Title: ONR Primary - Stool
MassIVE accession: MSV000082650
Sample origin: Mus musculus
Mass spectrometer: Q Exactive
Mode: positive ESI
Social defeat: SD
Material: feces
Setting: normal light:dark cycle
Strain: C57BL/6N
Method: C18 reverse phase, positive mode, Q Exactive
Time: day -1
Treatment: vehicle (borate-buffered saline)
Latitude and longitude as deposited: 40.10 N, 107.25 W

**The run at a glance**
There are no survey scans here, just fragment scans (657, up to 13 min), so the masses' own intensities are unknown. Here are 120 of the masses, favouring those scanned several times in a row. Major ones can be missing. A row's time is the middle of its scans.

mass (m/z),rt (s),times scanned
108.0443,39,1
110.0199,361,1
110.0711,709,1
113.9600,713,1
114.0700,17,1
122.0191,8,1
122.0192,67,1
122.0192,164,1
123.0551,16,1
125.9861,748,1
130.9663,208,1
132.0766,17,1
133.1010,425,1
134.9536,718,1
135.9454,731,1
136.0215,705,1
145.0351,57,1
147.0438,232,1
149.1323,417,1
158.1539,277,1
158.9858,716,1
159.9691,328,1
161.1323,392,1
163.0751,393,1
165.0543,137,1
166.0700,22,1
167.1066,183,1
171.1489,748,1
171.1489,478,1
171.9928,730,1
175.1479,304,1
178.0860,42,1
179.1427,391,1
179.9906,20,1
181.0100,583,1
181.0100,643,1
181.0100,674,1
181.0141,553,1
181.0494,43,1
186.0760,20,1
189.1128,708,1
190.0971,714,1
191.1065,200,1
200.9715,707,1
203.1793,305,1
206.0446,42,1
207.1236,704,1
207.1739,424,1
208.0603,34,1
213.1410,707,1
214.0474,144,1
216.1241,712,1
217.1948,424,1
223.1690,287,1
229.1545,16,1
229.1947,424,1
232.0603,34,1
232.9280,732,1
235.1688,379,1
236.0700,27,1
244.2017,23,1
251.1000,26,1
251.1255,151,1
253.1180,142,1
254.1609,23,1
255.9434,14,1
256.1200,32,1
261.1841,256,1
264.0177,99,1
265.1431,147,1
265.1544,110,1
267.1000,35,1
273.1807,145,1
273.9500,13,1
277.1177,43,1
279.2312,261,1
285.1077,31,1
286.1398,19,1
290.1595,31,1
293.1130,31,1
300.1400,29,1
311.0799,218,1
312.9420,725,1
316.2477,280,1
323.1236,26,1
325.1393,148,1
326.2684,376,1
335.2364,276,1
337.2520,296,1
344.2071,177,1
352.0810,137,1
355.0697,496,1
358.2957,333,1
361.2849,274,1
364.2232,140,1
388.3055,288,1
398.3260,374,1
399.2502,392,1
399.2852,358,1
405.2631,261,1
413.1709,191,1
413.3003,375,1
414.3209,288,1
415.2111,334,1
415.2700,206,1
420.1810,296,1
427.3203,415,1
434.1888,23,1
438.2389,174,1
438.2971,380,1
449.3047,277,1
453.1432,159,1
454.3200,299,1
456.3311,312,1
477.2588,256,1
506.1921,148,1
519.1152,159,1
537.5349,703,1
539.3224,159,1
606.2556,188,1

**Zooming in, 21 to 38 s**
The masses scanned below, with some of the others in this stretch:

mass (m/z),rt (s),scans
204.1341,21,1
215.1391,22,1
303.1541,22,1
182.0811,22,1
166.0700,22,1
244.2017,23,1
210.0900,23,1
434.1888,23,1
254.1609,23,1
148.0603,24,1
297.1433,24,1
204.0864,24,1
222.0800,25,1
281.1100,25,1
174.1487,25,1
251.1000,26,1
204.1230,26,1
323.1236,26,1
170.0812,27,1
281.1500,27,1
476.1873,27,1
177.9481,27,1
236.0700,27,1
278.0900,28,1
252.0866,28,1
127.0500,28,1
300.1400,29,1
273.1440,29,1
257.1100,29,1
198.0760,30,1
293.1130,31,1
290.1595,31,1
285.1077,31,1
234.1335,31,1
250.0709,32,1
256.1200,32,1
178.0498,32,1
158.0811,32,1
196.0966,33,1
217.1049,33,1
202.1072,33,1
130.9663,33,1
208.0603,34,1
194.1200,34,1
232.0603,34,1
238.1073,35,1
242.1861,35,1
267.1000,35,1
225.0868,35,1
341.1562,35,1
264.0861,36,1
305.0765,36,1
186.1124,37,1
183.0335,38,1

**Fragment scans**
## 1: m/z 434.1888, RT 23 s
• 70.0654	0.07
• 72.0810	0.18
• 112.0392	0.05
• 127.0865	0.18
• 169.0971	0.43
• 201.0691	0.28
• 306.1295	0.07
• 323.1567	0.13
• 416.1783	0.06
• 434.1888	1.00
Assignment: C17H32N5O4S2+; most likely C17H31N5O4S2 as [M+H]+. No structure assigned. Class: Carboxylic acids and derivatives.
Peak formulas, by exact mass: 70.0654: C4H8N+; 72.0810: C4H10N+; 112.0392: C5H6NO2+; 127.0865: C6H11N2O+; 169.0971: C8H13N2O2+; 306.1295: C12H24N3O2S2+; 323.1567: C12H27N4O2S2+; 416.1783: C17H30N5O3S2+ loss of H2O; 434.1888: C17H32N5O4S2+ precursor

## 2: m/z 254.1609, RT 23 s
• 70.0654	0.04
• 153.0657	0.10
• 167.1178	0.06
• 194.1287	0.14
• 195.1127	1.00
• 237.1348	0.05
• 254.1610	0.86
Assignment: [M+H]+ of C11H19N5O2; a weak lead is Verpacamide A, NC(N)=NCCCC1NC(=O)C2CCCN2C1=O or something close to it. Class: Carboxylic acids and derivatives.
Peak formulas, by exact mass: 70.0654: C4H8N+; 153.0657: C7H9N2O2+; 167.1178: C9H15N2O+ loss of C2H5N3O; 194.1287: C10H16N3O+ loss of CH4N2O; 195.1127: C10H15N2O2+ loss of CH5N3; 237.1348: C11H17N4O2+ loss of NH3; 254.1610: C11H20N5O2+ precursor

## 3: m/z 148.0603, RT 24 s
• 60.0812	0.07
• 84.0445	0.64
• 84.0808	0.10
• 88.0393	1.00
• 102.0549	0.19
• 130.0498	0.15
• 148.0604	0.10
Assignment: The ion is C5H10NO4+. Class: Carboxylic acids and derivatives.
Peak formulas, by exact mass: 60.0812: C3H10N+ loss of C2O4; 84.0445: C4H6NO+ loss of CH2O2 + H2O; 88.0393: C3H6NO2+ loss of C2H4O2; 102.0549: C4H8NO2+ loss of CH2O2; 130.0498: C5H8NO3+ loss of H2O; 148.0604: C5H10NO4+ precursor

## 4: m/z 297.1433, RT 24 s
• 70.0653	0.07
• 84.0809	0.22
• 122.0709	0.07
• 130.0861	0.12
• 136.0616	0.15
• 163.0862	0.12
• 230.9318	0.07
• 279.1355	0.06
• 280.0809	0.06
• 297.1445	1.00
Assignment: Tentative composition C14H21N2O5+. Class: Carboxylic acids and derivatives. A better scan would help confirm this.
Peak formulas, by exact mass: 70.0653: C4H8N+; 84.0809: C5H10N+; 130.0861: C6H12NO2+; 163.0862: C9H11N2O+; 297.1445: C14H21N2O5+ precursor

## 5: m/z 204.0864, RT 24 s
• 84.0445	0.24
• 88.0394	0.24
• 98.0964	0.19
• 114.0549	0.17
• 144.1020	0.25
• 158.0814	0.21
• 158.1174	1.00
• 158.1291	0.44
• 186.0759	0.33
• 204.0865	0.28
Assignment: C8H14NO5+; most likely C8H13NO5 as [M+H]+. No structure assigned.
Peak formulas, by exact mass: 84.0445: C4H6NO+; 88.0394: C3H6NO2+; 98.0964: C6H12N+; 114.0549: C5H8NO2+ loss of C3H6O3; 158.0814: C7H12NO3+ loss of CH2O2; 186.0759: C8H12NO4+ loss of H2O; 204.0865: C8H14NO5+ precursor

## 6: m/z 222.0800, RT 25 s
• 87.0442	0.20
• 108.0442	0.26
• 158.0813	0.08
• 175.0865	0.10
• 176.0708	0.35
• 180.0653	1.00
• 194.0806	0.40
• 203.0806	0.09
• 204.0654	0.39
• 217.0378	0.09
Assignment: Fragments with one fitting formula: 158.0813 C7H12NO3+, 87.0442 C4H7O2+.

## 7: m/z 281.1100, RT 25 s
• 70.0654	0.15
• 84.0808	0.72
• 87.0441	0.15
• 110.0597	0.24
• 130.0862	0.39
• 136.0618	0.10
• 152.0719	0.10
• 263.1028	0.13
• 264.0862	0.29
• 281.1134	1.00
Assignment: Fragments with one fitting formula: 136.0618 C5H6N5+, 130.0862 C6H12NO2+, 87.0441 C4H7O2+, 84.0808 C5H10N+, 70.0654 C4H8N+. Commonly read as 84.0808 (lysine or pipecolate immonium), 70.0654 (proline immonium), though other structures fit.

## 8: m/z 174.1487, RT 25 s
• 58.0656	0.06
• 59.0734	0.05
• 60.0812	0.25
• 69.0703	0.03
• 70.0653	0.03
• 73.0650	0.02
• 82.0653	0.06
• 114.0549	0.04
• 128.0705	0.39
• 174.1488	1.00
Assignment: The ion is C9H20NO2+.
Peak formulas, by exact mass: 58.0656: C3H8N+; 60.0812: C3H10N+; 69.0703: C5H9+; 70.0653: C4H8N+; 73.0650: C4H9O+; 82.0653: C5H8N+; 174.1488: C9H20NO2+ precursor

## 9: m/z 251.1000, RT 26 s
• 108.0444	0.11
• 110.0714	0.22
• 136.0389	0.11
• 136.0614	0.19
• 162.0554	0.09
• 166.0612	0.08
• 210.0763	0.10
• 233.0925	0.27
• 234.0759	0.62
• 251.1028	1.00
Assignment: Fragments with one fitting formula: 108.0444 C6H6NO+.

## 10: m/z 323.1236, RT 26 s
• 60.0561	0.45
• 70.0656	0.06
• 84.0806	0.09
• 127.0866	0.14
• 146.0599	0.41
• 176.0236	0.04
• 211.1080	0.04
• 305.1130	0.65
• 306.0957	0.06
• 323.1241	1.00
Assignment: Tentative composition C15H19N2O6+.
Peak formulas, by exact mass: 70.0656: C4H8N+; 84.0806: C5H10N+; 127.0866: C6H11N2O+; 146.0599: C9H8NO+; 211.1080: C10H15N2O3+; 305.1130: C15H17N2O5+ loss of H2O; 306.0957: C15H16NO6+ loss of NH3; 323.1241: C15H19N2O6+ precursor
Ranked candidates for C15H18N2O6 [M+H]+: 2-(3-ethoxycarbonylpiperidin-1-yl)-5-nitrobenzoic acid, CCOC(=O)C1CCCN(c2ccc([N+](=O)[O-])cc2C(=O)O)C1 (11%); not listed (89%)

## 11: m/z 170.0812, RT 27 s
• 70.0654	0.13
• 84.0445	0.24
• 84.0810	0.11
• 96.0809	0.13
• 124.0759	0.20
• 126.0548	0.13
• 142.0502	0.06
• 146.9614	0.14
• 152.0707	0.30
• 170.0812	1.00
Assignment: The ion is C8H12NO3+. May be an in-source fragment.
Peak formulas, by exact mass: 70.0654: C4H8N+; 84.0445: C4H6NO+ loss of C4H6O2; 84.0810: C5H10N+ loss of C3H2O3; 96.0809: C6H10N+ loss of C2H2O3; 124.0759: C7H10NO+ loss of CH2O2; 126.0548: C6H8NO2+ loss of C2H4O; 142.0502: C6H8NO3+ loss of C2H4; 152.0707: C8H10NO2+ loss of H2O; 170.0812: C8H12NO3+ precursor

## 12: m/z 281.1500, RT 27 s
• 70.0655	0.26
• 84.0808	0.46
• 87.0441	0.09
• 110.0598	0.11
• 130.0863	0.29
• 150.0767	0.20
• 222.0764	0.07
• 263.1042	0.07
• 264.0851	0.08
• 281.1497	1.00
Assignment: Tentative composition C14H21N2O4+. A better scan would help confirm this.
Peak formulas, by exact mass: 70.0655: C4H8N+; 84.0808: C5H10N+; 87.0441: C4H7O2+; 110.0598: C6H8NO+; 130.0863: C6H12NO2+; 150.0767: C5H12NO4+; 222.0764: C11H12NO4+ loss of C3H9N; 281.1497: C14H21N2O4+ precursor

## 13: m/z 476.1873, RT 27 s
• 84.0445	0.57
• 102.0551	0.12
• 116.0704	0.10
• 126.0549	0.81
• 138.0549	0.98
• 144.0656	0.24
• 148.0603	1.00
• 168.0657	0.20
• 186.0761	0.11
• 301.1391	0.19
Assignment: Formula C19H29N3O11, ion [M+H]+. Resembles (anNAM)-Ae (CC(=O)NC1C2OCC(O2)C(O)C1OC(C)C(=O)NC(C)C(=O)NC(CCC(=O)O)C(=O)O) but not peak for peak; possibly an isomer.
Peak formulas, by exact mass: 102.0551: C4H8NO2+; 116.0704: C5H10NO2+; 126.0549: C6H8NO2+; 138.0549: C7H8NO2+; 144.0656: C6H10NO3+; 148.0603: C5H10NO4+; 168.0657: C8H10NO3+; 186.0761: C8H12NO4+; 301.1391: C13H21N2O6+

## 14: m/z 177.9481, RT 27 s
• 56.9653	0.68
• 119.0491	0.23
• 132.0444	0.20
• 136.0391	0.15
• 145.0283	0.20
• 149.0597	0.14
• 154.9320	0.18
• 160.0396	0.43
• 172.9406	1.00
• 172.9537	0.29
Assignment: Unknown.

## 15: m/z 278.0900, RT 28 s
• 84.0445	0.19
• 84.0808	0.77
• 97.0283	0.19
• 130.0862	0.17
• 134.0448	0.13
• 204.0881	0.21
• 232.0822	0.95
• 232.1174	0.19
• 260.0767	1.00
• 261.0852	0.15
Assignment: Fragments with one fitting formula: 130.0862 C6H12NO2+, 97.0283 C5H5O2+, 84.0808 C5H10N+, 84.0445 C4H6NO+. Commonly read as 84.0808 (lysine or pipecolate immonium), 84.0445 (glutamate or glutamine fragment), though other structures fit.

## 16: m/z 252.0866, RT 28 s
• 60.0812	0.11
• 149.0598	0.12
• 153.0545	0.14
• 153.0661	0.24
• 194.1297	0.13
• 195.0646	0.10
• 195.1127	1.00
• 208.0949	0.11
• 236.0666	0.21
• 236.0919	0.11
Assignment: Tentative composition C12H14NO5+. Another ion of the same compound would help confirm this. Some main peaks are unassigned, so the spectrum may be mixed.

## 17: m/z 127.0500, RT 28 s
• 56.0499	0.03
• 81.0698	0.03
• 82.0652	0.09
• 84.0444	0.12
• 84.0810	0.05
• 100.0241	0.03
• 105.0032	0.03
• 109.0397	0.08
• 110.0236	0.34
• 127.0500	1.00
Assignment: [M+H]+ of C5H6N2O2, probably Thymine, Cc1cnc(O)nc1O. Class: Diazines.
Peak formulas, by exact mass: 56.0499: C3H6N+ loss of C2HNO2; 84.0444: C4H6NO+ loss of HNCO; 109.0397: C5H5N2O+ loss of H2O; 110.0236: C5H4NO2+ loss of NH3; 127.0500: C5H7N2O2+ precursor
Ranked candidates for C5H6N2O2 [M+H]+: Thymine, Cc1cnc(O)nc1O (87%); not listed (13%)

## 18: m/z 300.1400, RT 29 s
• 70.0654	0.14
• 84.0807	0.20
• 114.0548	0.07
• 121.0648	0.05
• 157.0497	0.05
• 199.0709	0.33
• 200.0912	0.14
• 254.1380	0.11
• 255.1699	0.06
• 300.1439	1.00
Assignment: Fragments with one fitting formula: 121.0648 C8H9O+, 114.0548 C5H8NO2+, 84.0807 C5H10N+, 70.0654 C4H8N+. Commonly read as 84.0807 (lysine or pipecolate immonium), 70.0654 (proline immonium), though other structures fit.

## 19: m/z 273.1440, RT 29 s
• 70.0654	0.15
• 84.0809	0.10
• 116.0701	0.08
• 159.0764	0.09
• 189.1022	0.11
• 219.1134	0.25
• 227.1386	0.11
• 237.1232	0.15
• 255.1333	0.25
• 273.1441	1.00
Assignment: C12H21N2O5+; most likely C12H20N2O5 as [M+H]+. No structure assigned.
Peak formulas, by exact mass: 70.0654: C4H8N+; 84.0809: C5H10N+; 116.0701: C5H10NO2+; 159.0764: C6H11N2O3+; 189.1022: C11H13N2O+; 219.1134: C12H15N2O2+ loss of 3 H2O; 227.1386: C11H19N2O3+ loss of CH2O2; 237.1232: C12H17N2O3+ loss of 2 H2O; 255.1333: C12H19N2O4+ loss of H2O; 273.1441: C12H21N2O5+ precursor

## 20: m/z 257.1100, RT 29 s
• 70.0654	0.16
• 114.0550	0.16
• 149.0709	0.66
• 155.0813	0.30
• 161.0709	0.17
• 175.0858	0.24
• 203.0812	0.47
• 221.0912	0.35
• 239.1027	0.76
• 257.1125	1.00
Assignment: C11H17N2O5+; most likely C11H16N2O5 as [M+H]+. No structure assigned.
Peak formulas, by exact mass: 70.0654: C4H8N+; 114.0550: C5H8NO2+; 149.0709: C8H9N2O+; 155.0813: C7H11N2O2+; 161.0709: C9H9N2O+; 175.0858: C10H11N2O+; 203.0812: C11H11N2O2+ loss of 3 H2O; 221.0912: C11H13N2O3+ loss of 2 H2O; 239.1027: C11H15N2O4+ loss of H2O; 257.1125: C11H17N2O5+ precursor

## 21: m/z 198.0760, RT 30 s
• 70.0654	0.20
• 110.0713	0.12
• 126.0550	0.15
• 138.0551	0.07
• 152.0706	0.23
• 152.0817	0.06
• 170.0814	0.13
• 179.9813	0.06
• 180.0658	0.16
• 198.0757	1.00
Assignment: [M+H-H2O]+ of C9H13NO5; a weak lead is Succinyl-L-proline, O=C(O)CCC(=O)N1CCCC1C(=O)O or something close to it.
Peak formulas, by exact mass: 70.0654: C4H8N+; 126.0550: C6H8NO2+ loss of C3H4O2; 138.0551: C7H8NO2+ loss of C2H4O2; 152.0706: C8H10NO2+ loss of CH2O2; 170.0814: C8H12NO3+ loss of CO; 180.0658: C9H10NO3+ loss of H2O; 198.0757: C9H12NO4+ precursor
Ranked candidates for C9H13NO5 [M+H-H2O]+: Succinyl-L-proline, O=C(O)CCC(=O)N1CCCC1C(=O)O (42%); not listed (58%)

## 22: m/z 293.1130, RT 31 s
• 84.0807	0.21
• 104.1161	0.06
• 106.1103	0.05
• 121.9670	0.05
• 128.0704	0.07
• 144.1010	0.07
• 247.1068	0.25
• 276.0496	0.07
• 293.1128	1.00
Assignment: C14H17N2O5+; most likely C14H16N2O5 as [M+H]+. No structure assigned. Class: Carboxylic acids and derivatives.
Peak formulas, by exact mass: 84.0807: C5H10N+; 128.0704: C6H10NO2+; 247.1068: C13H15N2O3+ loss of CH2O2; 293.1128: C14H17N2O5+ precursor
Ranked candidates for C14H16N2O5 [M+H]+: 1-[2-(4-nitrophenyl)acetyl]piperidine-2-carboxylic acid, O=C(O)C1CCCCN1C(=O)Cc1ccc([N+](=O)[O-])cc1 (7%); O=C(O)C1CCCCN1C(=O)Nc1ccc2c(c1)OCO2 (3%); not listed (90%)

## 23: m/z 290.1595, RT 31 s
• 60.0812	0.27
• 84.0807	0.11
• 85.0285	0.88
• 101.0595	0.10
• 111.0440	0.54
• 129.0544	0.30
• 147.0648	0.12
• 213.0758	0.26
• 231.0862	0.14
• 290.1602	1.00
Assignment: [M+H]+ of CAR 6:1;O2, C13H23NO6; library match, given at the level the spectrum supports. The places of the oxygens and of any double bond are not determined. Compound class: acylcarnitine.
Peak formulas, by exact mass: 60.0812: C3H10N+; 85.0285: C4H5O2+; 101.0595: C5H9O2+; 111.0440: C6H7O2+; 129.0544: C6H9O3+; 213.0758: C10H13O5+; 231.0862: C10H15O6+ loss of C3H9N; 290.1602: C13H24NO6+ precursor

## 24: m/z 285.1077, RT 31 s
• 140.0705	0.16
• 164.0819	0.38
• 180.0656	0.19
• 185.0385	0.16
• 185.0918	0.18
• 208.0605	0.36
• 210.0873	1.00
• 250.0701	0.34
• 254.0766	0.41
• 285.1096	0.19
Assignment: Tentative composition C12H17N2O6+. A better scan would help confirm this.

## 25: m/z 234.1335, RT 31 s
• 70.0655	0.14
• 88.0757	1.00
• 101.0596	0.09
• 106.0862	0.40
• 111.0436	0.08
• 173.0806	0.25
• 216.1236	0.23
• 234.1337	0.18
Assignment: C10H20NO5+; most likely C10H19NO5 as [M+H]+. No structure assigned.
Peak formulas, by exact mass: 70.0655: C4H8N+; 88.0757: C4H10NO+; 101.0596: C5H9O2+; 106.0862: C4H12NO2+; 111.0436: C6H7O2+; 173.0806: C8H13O4+ loss of C2H7NO; 216.1236: C10H18NO4+ loss of H2O; 234.1337: C10H20NO5+ precursor
Ranked candidates for C10H19NO5 [M+H]+: O=C(O)CCCCC(=O)OCCNCCO (in silico) (8%); 6-[bis(2-hydroxyethyl)amino]-6-oxohexanoic acid, O=C(O)CCCCC(=O)N(CCO)CCO (in silico) (4%); not listed (88%)

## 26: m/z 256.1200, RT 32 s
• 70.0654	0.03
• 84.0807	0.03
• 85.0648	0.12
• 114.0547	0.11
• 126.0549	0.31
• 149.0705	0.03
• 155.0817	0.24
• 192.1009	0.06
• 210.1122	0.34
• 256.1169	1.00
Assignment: Fragments with one fitting formula: 85.0648 C5H9O+, 84.0807 C5H10N+, 70.0654 C4H8N+.

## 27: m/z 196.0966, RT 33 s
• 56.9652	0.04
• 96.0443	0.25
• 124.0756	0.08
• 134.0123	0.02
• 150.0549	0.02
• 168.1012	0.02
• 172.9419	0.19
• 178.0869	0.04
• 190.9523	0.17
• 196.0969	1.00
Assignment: C10H14NO3+; most likely C10H13NO3 as [M+H]+. No structure assigned.

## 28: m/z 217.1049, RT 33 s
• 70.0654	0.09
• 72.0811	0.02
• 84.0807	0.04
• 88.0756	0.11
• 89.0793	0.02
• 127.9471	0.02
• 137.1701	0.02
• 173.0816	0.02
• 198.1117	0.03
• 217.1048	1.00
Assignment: Fragments with one fitting formula: 88.0756 C4H10NO+, 84.0807 C5H10N+, 72.0811 C4H10N+, 70.0654 C4H8N+. Commonly read as 84.0807 (lysine or pipecolate immonium), 70.0654 (proline immonium), though other structures fit.

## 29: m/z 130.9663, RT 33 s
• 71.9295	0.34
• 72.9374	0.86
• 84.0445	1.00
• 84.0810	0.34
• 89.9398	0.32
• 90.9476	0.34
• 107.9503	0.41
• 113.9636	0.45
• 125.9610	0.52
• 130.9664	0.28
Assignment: Probably not a sample metabolite as such: iron adduct ion, FeC2H5NO2+.

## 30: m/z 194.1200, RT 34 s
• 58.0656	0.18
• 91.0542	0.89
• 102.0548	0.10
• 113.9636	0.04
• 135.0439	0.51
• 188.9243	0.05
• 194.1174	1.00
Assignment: C11H16NO2+; most likely C11H15NO2 as [M+H]+. No structure assigned.
Peak formulas, by exact mass: 58.0656: C3H8N+; 91.0542: C7H7+; 102.0548: C4H8NO2+ loss of C7H8; 135.0439: C8H7O2+ loss of C3H9N; 194.1174: C11H16NO2+ precursor

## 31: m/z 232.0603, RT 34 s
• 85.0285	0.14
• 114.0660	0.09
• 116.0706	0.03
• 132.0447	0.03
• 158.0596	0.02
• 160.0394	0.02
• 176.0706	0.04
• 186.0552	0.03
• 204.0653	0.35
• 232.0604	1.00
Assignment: The ion is C12H10NO4+.
Peak formulas, by exact mass: 85.0285: C4H5O2+; 132.0447: C8H6NO+; 158.0596: C10H8NO+ loss of C2H2O3; 160.0394: C9H6NO2+ loss of C3H4O2; 176.0706: C10H10NO2+ loss of C2O2; 186.0552: C11H8NO2+ loss of CH2O2; 204.0653: C11H10NO3+ loss of CO; 232.0604: C12H10NO4+ precursor

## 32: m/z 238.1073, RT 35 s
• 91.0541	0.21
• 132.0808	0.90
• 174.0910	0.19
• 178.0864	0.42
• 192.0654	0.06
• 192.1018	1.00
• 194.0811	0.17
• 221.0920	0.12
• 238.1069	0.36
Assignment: C12H16NO4+; most likely C12H15NO4 as [M+H]+. No structure assigned. Class: Carboxylic acids and derivatives.
Peak formulas, by exact mass: 91.0541: C7H7+; 132.0808: C9H10N+; 174.0910: C11H12NO+ loss of CH2O2 + H2O; 178.0864: C10H12NO2+ loss of C2H4O2; 192.0654: C10H10NO3+ loss of C2H6O; 192.1018: C11H14NO2+ loss of CH2O2; 194.0811: C10H12NO3+ loss of C2H4O; 238.1069: C12H16NO4+ precursor
Ranked candidates for C12H15NO4 [M+H]+: 2-(2-carboxyethylamino)-3-phenylpropanoic acid, O=C(O)CCNC(Cc1ccccc1)C(=O)O (in silico) (22%); not listed (78%)

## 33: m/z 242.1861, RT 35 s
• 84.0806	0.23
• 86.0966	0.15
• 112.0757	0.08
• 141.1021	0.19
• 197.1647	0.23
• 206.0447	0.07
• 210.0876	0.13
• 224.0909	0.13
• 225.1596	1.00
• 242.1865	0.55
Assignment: C12H24N3O2+; most likely C12H23N3O2 as [M+H]+. No structure assigned.
Peak formulas, by exact mass: 84.0806: C5H10N+; 86.0966: C5H12N+; 112.0757: C6H10NO+; 141.1021: C7H13N2O+; 197.1647: C11H21N2O+ loss of CH3NO; 225.1596: C12H21N2O2+ loss of NH3; 242.1865: C12H24N3O2+ precursor
Ranked candidates for C12H23N3O2 [M+H]+: 3-(4-aminobutyl)-6-(2-methylpropyl)piperazine-2,5-dione, CC(C)CC1NC(=O)C(CCCCN)NC1=O (40%); 3-(4-aminobutyl)-6-[(2S)-butan-2-yl]piperazine-2,5-dione, CCC(C)C1NC(=O)C(CCCCN)NC1=O (in silico) (10%); not listed (50%)

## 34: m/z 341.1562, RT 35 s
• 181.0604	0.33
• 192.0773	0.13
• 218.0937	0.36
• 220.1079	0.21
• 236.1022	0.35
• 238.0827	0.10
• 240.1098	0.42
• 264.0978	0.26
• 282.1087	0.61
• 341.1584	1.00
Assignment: Unassigned.

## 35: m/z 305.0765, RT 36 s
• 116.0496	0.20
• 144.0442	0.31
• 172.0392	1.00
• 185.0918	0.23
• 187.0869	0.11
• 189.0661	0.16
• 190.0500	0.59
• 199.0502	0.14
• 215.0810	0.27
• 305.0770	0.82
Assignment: C14H13N2O6+; most likely C14H12N2O6 as [M+H]+. No structure assigned. Class: Carboxylic acids and derivatives.
Peak formulas, by exact mass: 116.0496: C8H6N+; 144.0442: C9H6NO+; 172.0392: C10H6NO2+; 187.0869: C11H11N2O+; 189.0661: C10H9N2O2+; 190.0500: C10H8NO3+; 199.0502: C11H7N2O2+; 215.0810: C12H11N2O2+ loss of C2H2O4; 305.0770: C14H13N2O6+ precursor
Ranked candidates for C14H12N2O6 [M+H]+: 2-(2-oxo-1,2-dihydroquinoline-4-carboxamido)succinic acid, O=C(O)CC(NC(=O)c1cc(O)nc2ccccc12)C(=O)O (25%); not listed (75%)

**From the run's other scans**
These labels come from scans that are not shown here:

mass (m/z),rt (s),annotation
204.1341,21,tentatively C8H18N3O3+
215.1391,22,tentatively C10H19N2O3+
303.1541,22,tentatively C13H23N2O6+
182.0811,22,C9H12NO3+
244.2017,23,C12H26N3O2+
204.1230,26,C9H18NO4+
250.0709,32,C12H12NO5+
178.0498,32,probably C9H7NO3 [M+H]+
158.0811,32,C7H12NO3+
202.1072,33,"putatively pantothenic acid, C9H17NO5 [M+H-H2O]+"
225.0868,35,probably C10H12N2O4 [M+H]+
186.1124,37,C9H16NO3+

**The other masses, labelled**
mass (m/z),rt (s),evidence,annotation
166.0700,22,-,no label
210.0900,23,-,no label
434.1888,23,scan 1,probably C17H31N5O4S2 [M+H]+
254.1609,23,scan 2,"tentatively Verpacamide A or an isomer, C11H19N5O2 [M+H]+"
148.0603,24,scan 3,C5H10NO4+
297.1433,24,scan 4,tentatively C14H21N2O5+
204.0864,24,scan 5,probably C8H13NO5 [M+H]+
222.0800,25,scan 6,no label
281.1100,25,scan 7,no label
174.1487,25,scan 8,C9H20NO2+
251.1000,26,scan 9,no label
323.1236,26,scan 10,tentatively C15H19N2O6+
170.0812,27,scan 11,C8H12NO3+
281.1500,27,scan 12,tentatively C14H21N2O4+
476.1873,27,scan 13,"tentatively (anNAM)-Ae or an isomer, C19H29N3O11 [M+H]+"
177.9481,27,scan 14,no label
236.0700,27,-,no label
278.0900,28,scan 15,no label
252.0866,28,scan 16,tentatively C12H14NO5+ (the spectrum may be mixed)
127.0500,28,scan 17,"likely Thymine, C5H6N2O2 [M+H]+"
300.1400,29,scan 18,no label
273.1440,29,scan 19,probably C12H20N2O5 [M+H]+
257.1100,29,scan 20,probably C11H16N2O5 [M+H]+
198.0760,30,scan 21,"tentatively Succinyl-L-proline or an isomer, C9H13NO5 [M+H-H2O]+"
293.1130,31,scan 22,probably C14H16N2O5 [M+H]+
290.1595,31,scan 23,"putatively CAR 6:1;O2, C13H23NO6 [M+H]+"
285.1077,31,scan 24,tentatively C12H17N2O6+
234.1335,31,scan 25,probably C10H19NO5 [M+H]+
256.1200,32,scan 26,no label
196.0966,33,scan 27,probably C10H13NO3 [M+H]+
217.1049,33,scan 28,no label
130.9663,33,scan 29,probably an iron adduct ion
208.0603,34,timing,probably [M+H-NH3]+ of the molecule that gives 225.0868 (C10H12N2O4)
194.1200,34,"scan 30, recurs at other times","probably C11H15NO2 [M+H]+ (perhaps background, or a peak's tail)"
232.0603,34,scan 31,C12H10NO4+
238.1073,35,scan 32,probably C12H15NO4 [M+H]+
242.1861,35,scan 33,probably C12H23N3O2 [M+H]+
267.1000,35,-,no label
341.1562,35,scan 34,no label
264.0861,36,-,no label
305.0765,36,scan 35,probably C14H12N2O6 [M+H]+
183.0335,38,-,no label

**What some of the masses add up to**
- At 35 s, 2 masses probably come from one molecule, C10H12N2O4: 225.0868 [M+H]+ and 208.0603 [M+H-NH3]+.